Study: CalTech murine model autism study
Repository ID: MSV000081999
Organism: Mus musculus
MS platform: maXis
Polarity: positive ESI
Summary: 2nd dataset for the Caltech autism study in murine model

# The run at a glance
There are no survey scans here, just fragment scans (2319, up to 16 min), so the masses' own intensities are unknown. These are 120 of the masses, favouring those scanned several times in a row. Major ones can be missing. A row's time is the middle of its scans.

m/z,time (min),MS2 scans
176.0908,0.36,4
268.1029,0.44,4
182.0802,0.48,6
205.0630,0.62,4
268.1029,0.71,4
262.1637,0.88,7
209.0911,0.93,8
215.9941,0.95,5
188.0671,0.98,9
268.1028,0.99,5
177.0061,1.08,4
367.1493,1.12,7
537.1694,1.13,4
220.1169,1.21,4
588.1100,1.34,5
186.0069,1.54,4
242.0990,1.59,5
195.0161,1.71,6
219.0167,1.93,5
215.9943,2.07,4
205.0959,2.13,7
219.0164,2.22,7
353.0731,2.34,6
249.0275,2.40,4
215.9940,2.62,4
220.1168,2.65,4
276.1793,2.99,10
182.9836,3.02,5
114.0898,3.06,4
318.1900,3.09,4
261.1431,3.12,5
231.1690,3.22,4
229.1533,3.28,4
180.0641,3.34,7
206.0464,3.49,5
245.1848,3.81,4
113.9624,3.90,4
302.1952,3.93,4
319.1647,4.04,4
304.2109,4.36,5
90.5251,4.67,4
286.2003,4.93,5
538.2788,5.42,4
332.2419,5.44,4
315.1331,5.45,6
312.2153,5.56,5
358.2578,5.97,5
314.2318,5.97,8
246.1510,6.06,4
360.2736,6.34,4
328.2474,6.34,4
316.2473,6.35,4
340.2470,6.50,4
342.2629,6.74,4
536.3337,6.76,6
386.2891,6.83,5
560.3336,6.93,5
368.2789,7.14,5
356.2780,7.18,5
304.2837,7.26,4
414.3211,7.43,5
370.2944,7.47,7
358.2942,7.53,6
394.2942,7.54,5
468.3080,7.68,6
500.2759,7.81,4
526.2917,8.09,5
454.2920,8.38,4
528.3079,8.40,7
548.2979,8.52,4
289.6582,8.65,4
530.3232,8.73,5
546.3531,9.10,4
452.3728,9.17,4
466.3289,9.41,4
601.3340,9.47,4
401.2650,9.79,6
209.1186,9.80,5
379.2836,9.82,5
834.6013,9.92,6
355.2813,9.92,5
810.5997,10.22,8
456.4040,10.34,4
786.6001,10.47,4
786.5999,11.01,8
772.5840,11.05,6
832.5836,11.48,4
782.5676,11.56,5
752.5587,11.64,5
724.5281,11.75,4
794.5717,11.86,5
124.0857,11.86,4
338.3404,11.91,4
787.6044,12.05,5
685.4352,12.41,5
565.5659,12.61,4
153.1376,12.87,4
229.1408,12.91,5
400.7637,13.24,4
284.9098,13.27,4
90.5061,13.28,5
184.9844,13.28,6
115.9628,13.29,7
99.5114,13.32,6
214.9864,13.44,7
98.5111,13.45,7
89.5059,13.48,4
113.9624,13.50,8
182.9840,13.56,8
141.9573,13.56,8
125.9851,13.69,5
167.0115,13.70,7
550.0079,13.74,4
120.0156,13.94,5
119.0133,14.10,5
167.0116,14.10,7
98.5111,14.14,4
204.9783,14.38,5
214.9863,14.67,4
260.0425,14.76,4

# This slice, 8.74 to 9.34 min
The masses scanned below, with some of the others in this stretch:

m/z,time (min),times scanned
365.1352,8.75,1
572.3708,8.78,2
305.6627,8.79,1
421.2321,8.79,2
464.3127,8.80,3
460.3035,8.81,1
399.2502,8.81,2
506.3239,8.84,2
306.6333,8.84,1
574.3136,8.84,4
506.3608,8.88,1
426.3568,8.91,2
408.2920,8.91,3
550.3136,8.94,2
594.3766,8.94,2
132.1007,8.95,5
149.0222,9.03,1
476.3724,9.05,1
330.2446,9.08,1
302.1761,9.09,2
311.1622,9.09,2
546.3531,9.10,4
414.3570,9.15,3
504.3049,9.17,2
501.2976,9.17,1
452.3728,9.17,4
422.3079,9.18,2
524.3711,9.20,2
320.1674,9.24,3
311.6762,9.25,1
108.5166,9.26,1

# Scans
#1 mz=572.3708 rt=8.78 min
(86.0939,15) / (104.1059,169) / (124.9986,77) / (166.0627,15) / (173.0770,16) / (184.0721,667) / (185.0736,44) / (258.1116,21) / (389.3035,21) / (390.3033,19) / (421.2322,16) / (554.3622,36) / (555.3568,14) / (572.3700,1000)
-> Lipid: LPC 22:4 (C30H54NO7P, [M+H]+).
Annotated peaks:
104.1059: C5H14NO+
124.9986: C2H6O4P+
184.0721: C5H15NO4P+
572.3700: precursor

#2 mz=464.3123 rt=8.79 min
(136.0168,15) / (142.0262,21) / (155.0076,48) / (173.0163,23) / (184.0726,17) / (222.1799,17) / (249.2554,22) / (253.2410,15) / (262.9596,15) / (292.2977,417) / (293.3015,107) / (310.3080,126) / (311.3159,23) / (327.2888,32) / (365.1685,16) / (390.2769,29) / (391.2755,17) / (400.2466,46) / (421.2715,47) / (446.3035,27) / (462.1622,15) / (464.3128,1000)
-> Tentatively the lipid LPE O-18:2 (C23H46NO6P, [M+H]+). This scan alone may not settle the call. Confidence 0.60.
Annotated peaks:
142.0262: C2H9NO4P+
184.0726: C5H15NO4P+
249.2554: C18H33+
292.2977: C20H38N+
310.3080: C20H40NO+
327.2888: C20H39O3+
464.3128: precursor

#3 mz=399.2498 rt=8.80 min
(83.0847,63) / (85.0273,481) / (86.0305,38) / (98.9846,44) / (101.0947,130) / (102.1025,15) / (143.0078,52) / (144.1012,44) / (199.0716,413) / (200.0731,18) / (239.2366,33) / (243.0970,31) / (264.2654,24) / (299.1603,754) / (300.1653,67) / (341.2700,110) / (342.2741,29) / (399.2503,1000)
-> Level 3: C18H39O7P | [M+H]+ | Tri(butoxyethyl)phosphate or isomer | CCCCOCCOP(=O)(OCCOCCCC)OCCOCCCC.
Annotated peaks:
83.0847: C6H11+
101.0947: C6H13O+
199.0716: C6H16O5P+
243.0970: C8H20O6P+
299.1603: C12H28O6P+
399.2503: precursor

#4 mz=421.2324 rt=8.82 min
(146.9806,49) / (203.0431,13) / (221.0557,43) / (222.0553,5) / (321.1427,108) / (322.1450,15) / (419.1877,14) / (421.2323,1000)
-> Elutes with scan 3, and together they fit one molecule, C18H39O7P, as [M+H]+ there and [M+Na]+ here. The ion is then C18H39NaO7P+.
Annotated peaks:
146.9806: C2H5NaO4P+
203.0431: C6H13NaO4P+
321.1427: C12H27NaO6P+
421.2323: precursor

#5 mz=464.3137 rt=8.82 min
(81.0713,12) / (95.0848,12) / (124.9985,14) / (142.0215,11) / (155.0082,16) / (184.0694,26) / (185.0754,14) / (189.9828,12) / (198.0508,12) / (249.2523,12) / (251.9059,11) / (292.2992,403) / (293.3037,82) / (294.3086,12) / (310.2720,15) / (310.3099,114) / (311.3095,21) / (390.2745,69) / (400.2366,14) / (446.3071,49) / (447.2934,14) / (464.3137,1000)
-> C23H46NO6P, [M+H]+: LPE O-18:2 or an isomer (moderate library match).
Annotated peaks:
155.0082: C3H8O5P+
198.0508: C5H13NO5P+
292.2992: C20H38N+
310.3099: C20H40NO+
390.2745: C20H41NO4P+ loss of C3H6O2
464.3137: precursor

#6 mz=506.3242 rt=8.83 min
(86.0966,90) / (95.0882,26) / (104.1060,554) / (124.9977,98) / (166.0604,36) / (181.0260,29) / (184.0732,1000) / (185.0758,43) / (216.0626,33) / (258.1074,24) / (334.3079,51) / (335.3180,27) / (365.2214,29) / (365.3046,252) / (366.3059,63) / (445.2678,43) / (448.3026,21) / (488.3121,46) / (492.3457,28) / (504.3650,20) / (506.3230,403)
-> Ion formula C25H49NO7P+; adduct and structure open. Confidence 0.99. Likely class: Glycerophospholipids.
Annotated peaks:
86.0966: C5H12N+
104.1060: C5H14NO+
334.3079: C22H40NO+
445.2678: C23H42O6P+ loss of C2H7NO
488.3121: C25H47NO6P+ loss of H2O
506.3230: precursor

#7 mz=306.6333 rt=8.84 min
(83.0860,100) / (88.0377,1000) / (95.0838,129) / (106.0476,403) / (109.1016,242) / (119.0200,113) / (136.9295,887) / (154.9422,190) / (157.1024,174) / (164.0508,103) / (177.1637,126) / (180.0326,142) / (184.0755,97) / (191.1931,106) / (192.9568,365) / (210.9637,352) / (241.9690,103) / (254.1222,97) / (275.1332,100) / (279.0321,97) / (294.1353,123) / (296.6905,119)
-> Small ions: 88.0377 C3H6NO2+.

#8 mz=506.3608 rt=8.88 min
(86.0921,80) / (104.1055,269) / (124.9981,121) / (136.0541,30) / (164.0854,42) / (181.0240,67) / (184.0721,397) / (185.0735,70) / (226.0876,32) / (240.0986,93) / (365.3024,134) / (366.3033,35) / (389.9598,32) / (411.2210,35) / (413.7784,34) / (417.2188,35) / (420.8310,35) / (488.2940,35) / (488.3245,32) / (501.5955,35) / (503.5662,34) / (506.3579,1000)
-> Ion C26H53NO6P+, likely [M+H]+ of C26H52NO6P; structure open. Confidence 0.82. Likely class: Glycerophospholipids.
Annotated peaks:
104.1055: C5H14NO+
124.9981: C2H6O4P+
181.0240: C5H10O5P+
184.0721: C5H15NO4P+
365.3024: C23H41O3+
506.3579: precursor

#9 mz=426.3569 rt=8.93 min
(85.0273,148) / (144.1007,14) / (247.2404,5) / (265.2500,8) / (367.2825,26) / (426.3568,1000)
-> Level 3: CAR 18:1 | C25H47NO4 | [M+H]+. Double-bond position and branching are not determined.
Annotated peaks:
85.0273: C4H5O2+
144.1007: C7H14NO2+
265.2500: C18H33O+
367.2825: C22H39O4+ loss of C3H9N
426.3568: precursor

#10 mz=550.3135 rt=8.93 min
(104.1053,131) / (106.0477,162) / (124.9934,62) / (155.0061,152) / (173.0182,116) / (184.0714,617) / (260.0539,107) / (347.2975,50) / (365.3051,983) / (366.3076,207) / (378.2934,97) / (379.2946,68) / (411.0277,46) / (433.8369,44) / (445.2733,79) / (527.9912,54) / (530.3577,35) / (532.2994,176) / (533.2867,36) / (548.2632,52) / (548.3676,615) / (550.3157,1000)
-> Mass differences fit H2O to 532.2994. Small ions: 104.1053 C5H14NO+.

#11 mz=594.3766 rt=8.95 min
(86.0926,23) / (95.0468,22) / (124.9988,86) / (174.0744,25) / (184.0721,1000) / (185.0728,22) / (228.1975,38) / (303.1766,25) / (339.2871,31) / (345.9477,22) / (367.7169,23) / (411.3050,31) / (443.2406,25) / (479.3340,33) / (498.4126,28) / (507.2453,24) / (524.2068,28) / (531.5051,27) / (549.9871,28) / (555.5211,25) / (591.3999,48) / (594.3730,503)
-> Likely the lipid PC 21:1;O (C29H56NO9P, [M+H]+). Confidence 0.78.
Annotated peaks:
124.9988: C2H6O4P+
184.0721: C5H15NO4P+
594.3730: precursor

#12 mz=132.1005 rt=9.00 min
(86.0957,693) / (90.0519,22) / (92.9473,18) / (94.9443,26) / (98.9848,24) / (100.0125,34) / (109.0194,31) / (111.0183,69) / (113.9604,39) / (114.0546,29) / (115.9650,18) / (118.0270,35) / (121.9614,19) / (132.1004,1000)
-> Mass differences fit CH2O2 to 86.0957. Small ions: 86.0957 C5H12N+.

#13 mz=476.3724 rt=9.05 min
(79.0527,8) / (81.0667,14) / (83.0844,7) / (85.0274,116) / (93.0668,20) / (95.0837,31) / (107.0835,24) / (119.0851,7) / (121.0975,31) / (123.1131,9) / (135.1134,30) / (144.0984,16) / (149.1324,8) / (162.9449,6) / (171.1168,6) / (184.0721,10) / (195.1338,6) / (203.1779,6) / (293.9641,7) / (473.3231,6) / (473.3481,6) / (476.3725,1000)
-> Best ion formula, uncertain: C29H50NO4+. Confidence 0.83. Likely class: Fatty Acyls.
Annotated peaks:
79.0527: C6H7+
83.0844: C6H11+
85.0274: C4H5O2+
95.0837: C7H11+
119.0851: C9H11+
203.1779: C15H23+
476.3725: precursor

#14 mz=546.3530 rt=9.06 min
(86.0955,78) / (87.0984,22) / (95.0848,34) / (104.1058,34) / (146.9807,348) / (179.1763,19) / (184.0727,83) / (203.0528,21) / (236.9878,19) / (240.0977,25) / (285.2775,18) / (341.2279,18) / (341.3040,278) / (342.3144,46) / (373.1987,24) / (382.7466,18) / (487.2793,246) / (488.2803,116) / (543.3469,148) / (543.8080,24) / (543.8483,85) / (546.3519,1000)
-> Likely the lipid LPC 18:0 (C26H54NO7P, [M+Na]+). Confidence 0.73.
Annotated peaks:
86.0955: C5H12N+
95.0848: C7H11+
104.1058: C5H14NO+
146.9807: C2H5NaO4P+
285.2775: C18H37O2+
341.3040: C21H41O3+
342.3144: C24H40N+
546.3519: precursor

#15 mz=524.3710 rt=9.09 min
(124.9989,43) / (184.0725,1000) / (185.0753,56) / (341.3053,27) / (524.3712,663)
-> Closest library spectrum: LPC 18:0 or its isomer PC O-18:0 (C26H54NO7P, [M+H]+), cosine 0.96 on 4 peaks; too weak to name it.

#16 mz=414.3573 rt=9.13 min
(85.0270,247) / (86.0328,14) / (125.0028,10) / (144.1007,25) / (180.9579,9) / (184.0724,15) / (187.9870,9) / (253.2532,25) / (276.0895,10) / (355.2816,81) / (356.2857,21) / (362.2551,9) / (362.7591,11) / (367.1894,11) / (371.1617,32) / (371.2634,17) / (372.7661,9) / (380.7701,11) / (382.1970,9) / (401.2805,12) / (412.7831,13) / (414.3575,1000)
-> [M+H]+ of CAR 17:0, C24H47NO4 (rule-based lipid annotation).
Annotated peaks:
85.0270: C4H5O2+
144.1007: C7H14NO2+
355.2816: C21H39O4+ loss of C3H9N
414.3575: precursor

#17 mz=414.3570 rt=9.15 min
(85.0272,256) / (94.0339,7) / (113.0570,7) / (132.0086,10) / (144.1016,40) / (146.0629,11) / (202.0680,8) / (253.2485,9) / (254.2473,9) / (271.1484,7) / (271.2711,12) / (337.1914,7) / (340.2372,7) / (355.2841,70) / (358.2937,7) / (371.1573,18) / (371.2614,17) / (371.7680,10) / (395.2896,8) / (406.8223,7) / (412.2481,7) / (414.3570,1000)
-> Lipid: CAR 17:0 (C24H47NO4, [M+H]+). Branching and the place of the chain on the backbone are not determined.
Annotated peaks:
85.0272: C4H5O2+
144.1016: C7H14NO2+
414.3570: precursor

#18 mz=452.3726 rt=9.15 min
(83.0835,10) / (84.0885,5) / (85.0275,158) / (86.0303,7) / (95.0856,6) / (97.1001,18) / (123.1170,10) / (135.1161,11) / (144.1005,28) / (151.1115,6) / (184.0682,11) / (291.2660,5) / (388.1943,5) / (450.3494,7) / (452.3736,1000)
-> Level 3: related to CAR 18:2, with +C2H4 (+28.0313 Da). That gives C27H49NO4 ([M+H]+). The formula is firmer than the structure.
Annotated peaks:
85.0275: C4H5O2+
95.0856: C7H11+
97.1001: C7H13+
144.1005: C7H14NO2+
291.2660: C20H35O+
452.3736: precursor

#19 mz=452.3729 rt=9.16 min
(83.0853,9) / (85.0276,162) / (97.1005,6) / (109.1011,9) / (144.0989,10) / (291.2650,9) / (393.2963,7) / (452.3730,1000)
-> Ion formula C27H50NO4+; adduct and structure open. Confidence 1.00.
Annotated peaks:
83.0853: C6H11+
85.0276: C4H5O2+
109.1011: C8H13+
291.2650: C20H35O+
393.2963: C24H41O4+ loss of C3H9N
452.3730: precursor

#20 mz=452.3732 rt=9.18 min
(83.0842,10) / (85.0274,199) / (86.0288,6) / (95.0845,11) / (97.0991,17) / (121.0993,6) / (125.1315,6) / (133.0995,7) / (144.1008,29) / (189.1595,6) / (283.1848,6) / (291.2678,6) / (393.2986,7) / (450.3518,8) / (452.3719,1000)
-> [M+H]+ of CAR 20:2, C27H49NO4 (rule-based lipid annotation). Double-bond position and branching are not determined.
Annotated peaks:
83.0842: C6H11+
85.0274: C4H5O2+
95.0845: C7H11+
144.1008: C7H14NO2+
452.3719: precursor

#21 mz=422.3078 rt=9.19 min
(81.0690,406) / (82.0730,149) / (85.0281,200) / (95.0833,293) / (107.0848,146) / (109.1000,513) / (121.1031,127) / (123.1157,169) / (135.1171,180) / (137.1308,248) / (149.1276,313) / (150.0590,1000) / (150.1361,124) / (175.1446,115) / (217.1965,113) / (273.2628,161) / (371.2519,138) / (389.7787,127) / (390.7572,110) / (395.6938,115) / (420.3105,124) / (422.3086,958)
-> Small ions: 137.1308 C10H17+, 123.1157 C9H15+, 109.1000 C8H13+, 107.0848 C8H11+, 85.0281 C4H5O2+, 81.0690 C6H9+.

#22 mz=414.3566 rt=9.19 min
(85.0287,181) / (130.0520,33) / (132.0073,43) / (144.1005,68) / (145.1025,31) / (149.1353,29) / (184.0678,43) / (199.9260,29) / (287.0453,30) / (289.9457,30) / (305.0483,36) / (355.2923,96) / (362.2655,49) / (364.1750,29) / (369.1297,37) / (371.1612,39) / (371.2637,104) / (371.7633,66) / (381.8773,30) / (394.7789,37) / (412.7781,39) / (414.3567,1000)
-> Best ion formula, uncertain: C24H48NO4+.

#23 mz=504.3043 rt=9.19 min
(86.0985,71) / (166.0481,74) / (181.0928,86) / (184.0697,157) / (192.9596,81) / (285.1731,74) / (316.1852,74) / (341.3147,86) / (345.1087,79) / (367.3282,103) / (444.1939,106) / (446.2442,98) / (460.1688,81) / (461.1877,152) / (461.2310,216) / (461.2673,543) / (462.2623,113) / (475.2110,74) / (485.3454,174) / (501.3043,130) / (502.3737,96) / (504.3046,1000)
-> Best ion formula, uncertain: C23H48NNaO7P+.

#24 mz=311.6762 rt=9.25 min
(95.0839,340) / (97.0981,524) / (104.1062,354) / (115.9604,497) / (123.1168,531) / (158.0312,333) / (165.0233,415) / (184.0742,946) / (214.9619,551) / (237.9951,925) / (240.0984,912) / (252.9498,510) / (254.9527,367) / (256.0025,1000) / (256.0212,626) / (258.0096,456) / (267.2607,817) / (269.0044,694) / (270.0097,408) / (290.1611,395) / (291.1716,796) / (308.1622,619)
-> Small ions: 104.1062 C5H14NO+.

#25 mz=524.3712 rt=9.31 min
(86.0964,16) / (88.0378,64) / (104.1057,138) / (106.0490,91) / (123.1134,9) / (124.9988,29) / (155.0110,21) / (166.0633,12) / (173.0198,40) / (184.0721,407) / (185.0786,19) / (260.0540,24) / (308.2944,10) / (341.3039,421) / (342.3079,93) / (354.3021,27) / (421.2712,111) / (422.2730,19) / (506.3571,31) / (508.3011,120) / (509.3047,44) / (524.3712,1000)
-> [M+H]+ of LPC 18:0, C26H54NO7P (rule-based lipid annotation).
Annotated peaks:
88.0378: C3H6NO2+
104.1057: C5H14NO+
106.0490: C3H8NO3+
124.9988: C2H6O4P+
173.0198: C3H10O6P+
184.0721: C5H15NO4P+
185.0786: C9H13O4+
341.3039: C21H41O3+
506.3571: C26H53NO6P+ loss of H2O
524.3712: precursor

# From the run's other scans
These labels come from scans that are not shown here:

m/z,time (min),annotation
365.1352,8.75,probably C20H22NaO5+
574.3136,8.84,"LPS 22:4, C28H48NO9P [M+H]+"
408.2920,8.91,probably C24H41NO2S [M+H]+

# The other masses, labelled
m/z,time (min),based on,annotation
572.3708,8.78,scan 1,"LPC 22:4, C30H54NO7P [M+H]+"
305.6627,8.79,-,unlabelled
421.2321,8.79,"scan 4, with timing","probably [M+Na]+ of the molecule that gives 399.2502 (tentatively Tri(butoxyethyl)phosphate or an isomer), usually a lab contaminant"
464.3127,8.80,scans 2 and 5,"tentatively LPE O-18:2, C23H46NO6P [M+H]+"
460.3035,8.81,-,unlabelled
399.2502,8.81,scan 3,"tentatively Tri(butoxyethyl)phosphate or an isomer, C18H39O7P [M+H]+, usually a lab contaminant"
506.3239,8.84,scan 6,C25H49NO7P+
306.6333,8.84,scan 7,unlabelled
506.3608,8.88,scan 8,probably C26H52NO6P [M+H]+
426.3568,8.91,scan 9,"CAR 18:1, C25H47NO4 [M+H]+"
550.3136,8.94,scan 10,unlabelled
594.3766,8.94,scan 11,"likely PC 21:1;O, C29H56NO9P [M+H]+"
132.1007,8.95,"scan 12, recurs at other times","unlabelled (perhaps background, or a peak's tail)"
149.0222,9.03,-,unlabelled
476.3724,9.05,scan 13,tentatively C29H50NO4+
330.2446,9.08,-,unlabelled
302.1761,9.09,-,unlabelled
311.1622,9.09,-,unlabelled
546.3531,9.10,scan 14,"likely LPC 18:0, C26H54NO7P [M+Na]+"
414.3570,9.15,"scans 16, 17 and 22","CAR 17:0, C24H47NO4 [M+H]+"
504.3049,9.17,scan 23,tentatively C23H48NNaO7P+
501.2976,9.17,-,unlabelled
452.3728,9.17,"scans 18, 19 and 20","CAR 20:2, C27H49NO4 [M+H]+"
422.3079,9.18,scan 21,unlabelled
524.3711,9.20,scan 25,"LPC 18:0, C26H54NO7P [M+H]+"
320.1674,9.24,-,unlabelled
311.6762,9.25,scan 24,unlabelled
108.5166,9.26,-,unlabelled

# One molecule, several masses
- At 8.81 min, 2 masses probably come from one molecule, tentatively Tri(butoxyethyl)phosphate or an isomer (C18H39O7P), usually a lab contaminant: 399.2502 [M+H]+ and 421.2321 [M+Na]+.